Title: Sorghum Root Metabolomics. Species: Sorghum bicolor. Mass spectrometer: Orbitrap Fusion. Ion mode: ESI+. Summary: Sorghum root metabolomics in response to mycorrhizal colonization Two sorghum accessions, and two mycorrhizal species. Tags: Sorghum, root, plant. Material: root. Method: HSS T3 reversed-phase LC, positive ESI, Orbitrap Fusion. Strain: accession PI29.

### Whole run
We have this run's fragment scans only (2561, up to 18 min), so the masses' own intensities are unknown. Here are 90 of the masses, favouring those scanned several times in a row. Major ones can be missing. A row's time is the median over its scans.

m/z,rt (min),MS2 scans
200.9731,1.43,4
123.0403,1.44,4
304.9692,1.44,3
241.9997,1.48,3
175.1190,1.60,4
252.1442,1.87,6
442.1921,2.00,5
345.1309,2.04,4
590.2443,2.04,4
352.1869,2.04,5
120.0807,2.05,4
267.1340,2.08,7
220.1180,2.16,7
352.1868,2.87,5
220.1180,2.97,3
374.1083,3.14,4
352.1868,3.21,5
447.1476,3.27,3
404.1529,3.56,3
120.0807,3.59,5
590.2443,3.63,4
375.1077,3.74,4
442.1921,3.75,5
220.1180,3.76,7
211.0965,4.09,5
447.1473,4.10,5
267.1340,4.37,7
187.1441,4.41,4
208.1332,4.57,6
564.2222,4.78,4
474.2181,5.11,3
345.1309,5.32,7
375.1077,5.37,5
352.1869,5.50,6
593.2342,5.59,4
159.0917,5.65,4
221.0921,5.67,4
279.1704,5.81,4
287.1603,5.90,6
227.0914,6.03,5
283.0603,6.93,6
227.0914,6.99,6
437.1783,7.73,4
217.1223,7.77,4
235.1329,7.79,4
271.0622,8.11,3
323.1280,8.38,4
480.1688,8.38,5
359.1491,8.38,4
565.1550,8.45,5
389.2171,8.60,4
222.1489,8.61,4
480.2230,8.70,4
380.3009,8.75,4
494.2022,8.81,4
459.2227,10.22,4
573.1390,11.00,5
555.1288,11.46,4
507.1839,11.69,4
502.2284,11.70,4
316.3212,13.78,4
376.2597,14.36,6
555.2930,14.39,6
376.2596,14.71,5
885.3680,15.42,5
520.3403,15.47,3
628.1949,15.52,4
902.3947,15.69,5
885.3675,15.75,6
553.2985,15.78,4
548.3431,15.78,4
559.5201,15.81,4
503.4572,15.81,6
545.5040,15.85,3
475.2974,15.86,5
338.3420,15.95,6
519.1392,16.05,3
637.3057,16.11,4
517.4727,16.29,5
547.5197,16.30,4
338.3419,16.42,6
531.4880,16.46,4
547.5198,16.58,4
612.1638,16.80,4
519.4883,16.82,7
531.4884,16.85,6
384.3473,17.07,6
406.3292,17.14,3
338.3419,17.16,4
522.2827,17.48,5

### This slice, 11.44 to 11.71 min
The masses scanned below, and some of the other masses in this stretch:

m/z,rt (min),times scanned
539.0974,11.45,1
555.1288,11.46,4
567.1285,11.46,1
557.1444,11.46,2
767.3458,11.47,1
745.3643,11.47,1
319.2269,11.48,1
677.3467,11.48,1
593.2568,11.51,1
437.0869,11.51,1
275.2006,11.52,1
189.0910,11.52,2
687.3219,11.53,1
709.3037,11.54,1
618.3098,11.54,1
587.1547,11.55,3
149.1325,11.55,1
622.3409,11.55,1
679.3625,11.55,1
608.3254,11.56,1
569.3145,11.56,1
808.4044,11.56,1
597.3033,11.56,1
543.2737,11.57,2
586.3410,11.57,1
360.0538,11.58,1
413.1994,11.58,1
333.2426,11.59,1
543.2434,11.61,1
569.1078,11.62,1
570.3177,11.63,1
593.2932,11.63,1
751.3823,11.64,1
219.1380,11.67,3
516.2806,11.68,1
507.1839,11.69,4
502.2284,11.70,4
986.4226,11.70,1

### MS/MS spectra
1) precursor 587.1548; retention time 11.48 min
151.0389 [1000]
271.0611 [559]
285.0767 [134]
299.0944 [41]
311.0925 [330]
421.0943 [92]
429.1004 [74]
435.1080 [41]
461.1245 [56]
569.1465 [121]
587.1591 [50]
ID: Best ion formula, uncertain: C32H27O11+. A better scan would help confirm this.

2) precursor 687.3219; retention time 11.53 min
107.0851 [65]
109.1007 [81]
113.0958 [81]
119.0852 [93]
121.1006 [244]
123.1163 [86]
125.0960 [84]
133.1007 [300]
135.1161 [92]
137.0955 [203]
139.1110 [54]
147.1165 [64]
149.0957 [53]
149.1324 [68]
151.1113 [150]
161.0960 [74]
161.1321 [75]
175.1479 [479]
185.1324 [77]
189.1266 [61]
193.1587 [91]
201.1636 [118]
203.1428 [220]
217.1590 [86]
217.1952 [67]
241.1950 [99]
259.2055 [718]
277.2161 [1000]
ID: Small ions: 161.1321 C12H17+, 151.1113 C10H15O+, 149.1324 C11H17+, 149.0957 C10H13O+, 147.1165 C11H15+, 139.1110 C9H15O+, 137.0955 C9H13O+, 135.1161 C10H15+, 133.1007 C10H13+, 125.0960 C8H13O+, 123.1163 C9H15+, 121.1006 C9H13+, 119.0852 C9H11+, 113.0958 C7H13O+, 109.1007 C8H13+, 107.0851 C8H11+.

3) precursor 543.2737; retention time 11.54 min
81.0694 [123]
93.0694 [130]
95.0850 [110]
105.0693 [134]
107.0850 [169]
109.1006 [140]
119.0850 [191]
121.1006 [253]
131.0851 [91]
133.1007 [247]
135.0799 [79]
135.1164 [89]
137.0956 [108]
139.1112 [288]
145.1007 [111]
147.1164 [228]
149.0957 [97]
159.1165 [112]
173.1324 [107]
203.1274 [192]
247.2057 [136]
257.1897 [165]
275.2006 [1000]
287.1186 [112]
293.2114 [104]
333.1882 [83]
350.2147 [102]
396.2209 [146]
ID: Small ions: 173.1324 C13H17+, 159.1165 C12H15+, 149.0957 C10H13O+, 147.1164 C11H15+, 145.1007 C11H13+, 139.1112 C9H15O+, 137.0956 C9H13O+, 135.1164 C10H15+, 135.0799 C9H11O+, 133.1007 C10H13+, 131.0851 C10H11+, 121.1006 C9H13+, 119.0850 C9H11+, 109.1006 C8H13+, 107.0850 C8H11+, 105.0693 C8H9+, 95.0850 C7H11+, 93.0694 C7H9+, 81.0694 C6H9+.

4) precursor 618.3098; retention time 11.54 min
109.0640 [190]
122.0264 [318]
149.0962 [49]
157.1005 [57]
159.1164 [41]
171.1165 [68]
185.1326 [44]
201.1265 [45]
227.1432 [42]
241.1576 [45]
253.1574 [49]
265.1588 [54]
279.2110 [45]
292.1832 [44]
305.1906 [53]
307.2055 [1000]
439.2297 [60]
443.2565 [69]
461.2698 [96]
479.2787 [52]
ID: Small ions: 171.1165 C13H15+, 157.1005 C12H13+, 109.0640 C7H9O+.

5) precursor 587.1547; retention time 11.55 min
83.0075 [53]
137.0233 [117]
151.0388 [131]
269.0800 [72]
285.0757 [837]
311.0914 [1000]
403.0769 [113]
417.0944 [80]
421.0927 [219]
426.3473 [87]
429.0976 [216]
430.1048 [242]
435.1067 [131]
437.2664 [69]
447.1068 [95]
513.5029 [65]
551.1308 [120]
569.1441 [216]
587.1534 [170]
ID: Best ion formula, uncertain: C32H27O11+. A better scan would help confirm this.

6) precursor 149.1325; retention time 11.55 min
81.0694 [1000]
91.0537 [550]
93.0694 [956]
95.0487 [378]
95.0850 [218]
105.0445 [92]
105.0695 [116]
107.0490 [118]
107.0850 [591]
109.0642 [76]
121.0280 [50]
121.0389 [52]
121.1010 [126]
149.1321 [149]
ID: Composition C11H17+; not identified further.
Peak formulas, by exact mass:
81.0694 C6H9+ (loss of C5H8)
91.0537 C7H7+ (loss of C4H10)
93.0694 C7H9+ (loss of C4H8)
95.0850 C7H11+ (loss of C4H6)
105.0695 C8H9+ (loss of C3H8)
107.0850 C8H11+ (loss of C3H6)
121.1010 C9H13+ (loss of C2H4)
149.1321 C11H17+ (precursor)

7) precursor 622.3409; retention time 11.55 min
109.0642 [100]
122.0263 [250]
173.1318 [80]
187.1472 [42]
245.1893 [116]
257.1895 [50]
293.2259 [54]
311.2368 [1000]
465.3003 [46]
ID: Best ion formula, uncertain: C33H52NO8S+.
Peak formulas, by exact mass:
109.0642 C7H9O+
122.0263 C3H8NO2S+
173.1318 C13H17+
187.1472 C14H19+
245.1893 C17H25O+
257.1895 C18H25O+
293.2259 C22H29+
311.2368 C22H31O+

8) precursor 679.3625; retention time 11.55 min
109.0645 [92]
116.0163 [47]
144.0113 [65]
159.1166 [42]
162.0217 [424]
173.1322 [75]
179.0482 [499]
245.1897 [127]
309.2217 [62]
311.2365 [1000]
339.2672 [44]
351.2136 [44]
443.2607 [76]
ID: Small ions: 173.1322 C13H17+, 109.0645 C7H9O+.

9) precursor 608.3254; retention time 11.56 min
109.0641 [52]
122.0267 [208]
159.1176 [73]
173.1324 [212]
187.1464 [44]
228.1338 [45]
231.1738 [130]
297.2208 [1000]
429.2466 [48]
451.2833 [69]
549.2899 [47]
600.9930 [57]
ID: Small ions: 173.1324 C13H17+, 109.0641 C7H9O+.

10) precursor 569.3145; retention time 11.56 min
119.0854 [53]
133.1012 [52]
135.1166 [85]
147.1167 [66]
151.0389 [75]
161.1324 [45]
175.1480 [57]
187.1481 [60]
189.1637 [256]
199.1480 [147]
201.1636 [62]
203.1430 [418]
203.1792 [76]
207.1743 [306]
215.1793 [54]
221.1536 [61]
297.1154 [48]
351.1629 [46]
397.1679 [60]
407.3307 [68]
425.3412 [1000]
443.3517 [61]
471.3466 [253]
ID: C30H49O8S+; most likely C30H48O8S as [M+H]+. No structure assigned.
Peak formulas, by exact mass:
119.0854 C9H11+
133.1012 C10H13+
135.1166 C10H15+
147.1167 C11H15+
151.0389 C8H7O3+
161.1324 C12H17+
175.1480 C13H19+
187.1481 C14H19+
189.1637 C14H21+
199.1480 C15H19+
201.1636 C15H21+
203.1430 C14H19O+
203.1792 C15H23+
207.1743 C14H23O+
215.1793 C16H23+
221.1536 C14H21O2+
297.1154 C15H21O4S+
407.3307 C29H43O+
425.3412 C29H45O2+ (loss of CH4O6S)
443.3517 C29H47O3+ (loss of CH2O5S)
471.3466 C30H47O4+ (loss of H2O4S)

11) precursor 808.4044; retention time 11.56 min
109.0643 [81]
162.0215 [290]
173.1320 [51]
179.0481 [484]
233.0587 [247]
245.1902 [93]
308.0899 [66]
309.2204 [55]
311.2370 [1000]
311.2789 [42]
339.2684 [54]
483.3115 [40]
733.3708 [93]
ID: Small ions: 173.1320 C13H17+, 109.0643 C7H9O+.

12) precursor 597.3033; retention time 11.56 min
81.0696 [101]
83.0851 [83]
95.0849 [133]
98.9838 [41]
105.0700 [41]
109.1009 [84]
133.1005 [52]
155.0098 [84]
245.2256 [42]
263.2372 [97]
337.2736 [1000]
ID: Composition C27H50O12P+; not identified further.

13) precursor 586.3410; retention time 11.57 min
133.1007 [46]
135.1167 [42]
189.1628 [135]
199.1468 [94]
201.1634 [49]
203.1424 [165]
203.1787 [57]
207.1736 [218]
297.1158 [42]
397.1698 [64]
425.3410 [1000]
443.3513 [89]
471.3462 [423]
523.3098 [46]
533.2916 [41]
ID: Appears at about the same time as scan 10, and together they fit one molecule, C30H48O8S, as [M+H]+ there and [M+NH4]+ here. That would make the ion C30H52NO8S+.
Peak formulas, by exact mass:
133.1007 C10H13+
135.1167 C10H15+
189.1628 C14H21+
199.1468 C15H19+
201.1634 C15H21+
203.1424 C14H19O+
203.1787 C15H23+
207.1736 C14H23O+
425.3410 C29H45O2+
443.3513 C29H47O3+ (loss of CH5NO5S)
533.2916 C30H45O6S+ (loss of 2 H2O + NH3)

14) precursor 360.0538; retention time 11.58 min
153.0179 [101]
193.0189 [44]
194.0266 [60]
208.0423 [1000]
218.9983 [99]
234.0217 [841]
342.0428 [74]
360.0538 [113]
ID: C17H14NO6S+; most likely C17H13NO6S as [M+H]+. No structure assigned.
Peak formulas, by exact mass:
153.0179 C7H5O4+
194.0266 C9H8NO2S+ (loss of C8H6O4)
208.0423 C10H10NO2S+ (loss of C7H4O4)
234.0217 C11H8NO3S+ (loss of C6H6O3)
342.0428 C17H12NO5S+ (loss of H2O)
360.0538 C17H14NO6S+ (precursor)

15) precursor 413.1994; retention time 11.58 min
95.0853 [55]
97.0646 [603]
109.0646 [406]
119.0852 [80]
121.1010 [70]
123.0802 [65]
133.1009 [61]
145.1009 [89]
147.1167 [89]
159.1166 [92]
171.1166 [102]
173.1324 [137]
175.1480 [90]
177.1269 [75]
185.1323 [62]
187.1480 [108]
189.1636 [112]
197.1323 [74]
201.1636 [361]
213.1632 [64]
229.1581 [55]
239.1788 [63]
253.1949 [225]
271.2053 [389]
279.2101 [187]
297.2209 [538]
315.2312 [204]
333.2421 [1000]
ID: C21H33O6S+; most likely C21H32O6S as [M+H]+. No structure assigned. Likely class: Steroids and steroid derivatives.
Peak formulas, by exact mass:
95.0853 C7H11+
97.0646 C6H9O+
109.0646 C7H9O+
119.0852 C9H11+
121.1010 C9H13+
123.0802 C8H11O+
133.1009 C10H13+
145.1009 C11H13+
147.1167 C11H15+
159.1166 C12H15+
171.1166 C13H15+
173.1324 C13H17+
175.1480 C13H19+
177.1269 C12H17O+
185.1323 C14H17+
187.1480 C14H19+
189.1636 C14H21+
197.1323 C15H17+
201.1636 C15H21+
213.1632 C16H21+
229.1581 C16H21O+ (loss of C5H12O5S)
239.1788 C18H23+
253.1949 C19H25+
271.2053 C19H27O+ (loss of C2H6O5S)
315.2312 C21H31O2+ (loss of H2O4S)
333.2421 C21H33O3+ (loss of SO3)

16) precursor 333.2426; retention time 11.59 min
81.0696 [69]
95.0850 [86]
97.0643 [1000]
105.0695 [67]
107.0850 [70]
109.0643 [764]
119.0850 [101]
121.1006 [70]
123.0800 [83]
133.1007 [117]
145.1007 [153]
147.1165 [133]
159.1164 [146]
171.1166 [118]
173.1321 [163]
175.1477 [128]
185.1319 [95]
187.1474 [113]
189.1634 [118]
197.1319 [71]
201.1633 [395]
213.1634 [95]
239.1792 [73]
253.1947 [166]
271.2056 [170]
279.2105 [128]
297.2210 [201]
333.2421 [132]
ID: Composition C21H33O3+; not identified further. Likely class: Steroids and steroid derivatives.
Peak formulas, by exact mass:
81.0696 C6H9+
95.0850 C7H11+
97.0643 C6H9O+
105.0695 C8H9+
107.0850 C8H11+
109.0643 C7H9O+
119.0850 C9H11+
121.1006 C9H13+
123.0800 C8H11O+
133.1007 C10H13+
145.1007 C11H13+ (loss of C10H20O3)
147.1165 C11H15+ (loss of C10H18O3)
159.1164 C12H15+ (loss of C9H18O3)
171.1166 C13H15+ (loss of C8H18O3)
173.1321 C13H17+ (loss of C8H16O3)
175.1477 C13H19+ (loss of C8H14O3)
185.1319 C14H17+ (loss of C7H16O3)
187.1474 C14H19+ (loss of C7H14O3)
189.1634 C14H21+ (loss of C7H12O3)
201.1633 C15H21+ (loss of C6H12O3)
213.1634 C16H21+ (loss of C5H12O3)
239.1792 C18H23+
253.1947 C19H25+
271.2056 C19H27O+ (loss of C2H6O2)
279.2105 C21H27+ (loss of 3 H2O)
297.2210 C21H29O+ (loss of 2 H2O)
333.2421 C21H33O3+ (precursor)

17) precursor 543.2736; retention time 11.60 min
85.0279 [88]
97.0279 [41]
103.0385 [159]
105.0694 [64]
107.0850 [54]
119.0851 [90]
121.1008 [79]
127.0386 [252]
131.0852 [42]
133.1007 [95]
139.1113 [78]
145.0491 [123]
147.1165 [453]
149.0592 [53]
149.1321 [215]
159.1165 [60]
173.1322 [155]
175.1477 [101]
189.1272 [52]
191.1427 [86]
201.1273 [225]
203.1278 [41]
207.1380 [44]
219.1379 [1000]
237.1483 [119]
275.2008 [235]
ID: Small ions: 173.1322 C13H17+, 159.1165 C12H15+, 149.1321 C11H17+, 147.1165 C11H15+, 145.0491 C6H9O4+, 139.1113 C9H15O+, 133.1007 C10H13+, 127.0386 C6H7O3+, 121.1008 C9H13+, 119.0851 C9H11+, 107.0850 C8H11+, 105.0694 C8H9+, 103.0385 C4H7O3+, 85.0279 C4H5O2+.

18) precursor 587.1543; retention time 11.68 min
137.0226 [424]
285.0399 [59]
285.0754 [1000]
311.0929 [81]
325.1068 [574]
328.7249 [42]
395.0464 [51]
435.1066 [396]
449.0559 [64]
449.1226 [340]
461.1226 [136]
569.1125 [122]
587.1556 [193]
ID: C32H27O11+; most likely C32H26O11 as [M+H]+. No structure assigned.
Peak formulas, by exact mass:
137.0226 C7H5O3+
285.0754 C16H13O5+
325.1068 C19H17O5+
435.1066 C24H19O8+ (loss of C8H8O3)
449.1226 C25H21O8+ (loss of C7H6O3)
461.1226 C26H21O8+ (loss of C6H6O3)
587.1556 C32H27O11+ (precursor)

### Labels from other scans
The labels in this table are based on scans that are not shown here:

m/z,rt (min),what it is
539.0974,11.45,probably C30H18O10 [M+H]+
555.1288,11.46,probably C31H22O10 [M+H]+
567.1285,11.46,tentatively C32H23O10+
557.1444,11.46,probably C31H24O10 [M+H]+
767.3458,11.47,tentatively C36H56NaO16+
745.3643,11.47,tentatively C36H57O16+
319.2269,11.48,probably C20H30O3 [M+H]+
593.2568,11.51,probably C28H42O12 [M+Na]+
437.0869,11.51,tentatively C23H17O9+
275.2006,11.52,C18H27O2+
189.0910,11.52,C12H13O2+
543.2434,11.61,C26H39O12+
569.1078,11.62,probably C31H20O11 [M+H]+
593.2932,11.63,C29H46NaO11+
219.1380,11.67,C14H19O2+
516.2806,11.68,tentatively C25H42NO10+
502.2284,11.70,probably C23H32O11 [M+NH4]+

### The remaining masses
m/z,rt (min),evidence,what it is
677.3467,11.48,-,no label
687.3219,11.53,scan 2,no label
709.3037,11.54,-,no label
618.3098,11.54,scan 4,no label
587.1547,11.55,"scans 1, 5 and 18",probably C32H26O11 [M+H]+
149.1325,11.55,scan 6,C11H17+
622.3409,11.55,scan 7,tentatively C33H52NO8S+
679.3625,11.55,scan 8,no label
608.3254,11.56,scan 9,no label
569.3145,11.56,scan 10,probably C30H48O8S [M+H]+
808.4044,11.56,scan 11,no label
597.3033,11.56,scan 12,probably C27H50O12P+
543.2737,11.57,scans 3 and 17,no label
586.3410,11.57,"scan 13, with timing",probably [M+NH4]+ of the molecule that gives 569.3145 (C30H48O8S)
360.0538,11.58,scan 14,probably C17H13NO6S [M+H]+
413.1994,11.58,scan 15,probably C21H32O6S [M+H]+
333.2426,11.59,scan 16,C21H33O3+
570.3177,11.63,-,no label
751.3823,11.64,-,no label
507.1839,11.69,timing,probably [M+Na]+ of the molecule that gives 502.2284 (C23H32O11)
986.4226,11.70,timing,probably [2M+NH4]+ of the molecule that gives 502.2284 (C23H32O11)

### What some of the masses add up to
- At 11.56 min, 2 masses probably come from one molecule, C30H48O8S: 569.3145 [M+H]+ and 586.3410 [M+NH4]+.
- At 11.70 min, 3 masses probably come from one molecule, C23H32O11: 502.2284 [M+NH4]+, 507.1839 [M+Na]+ and 986.4226 [2M+NH4]+.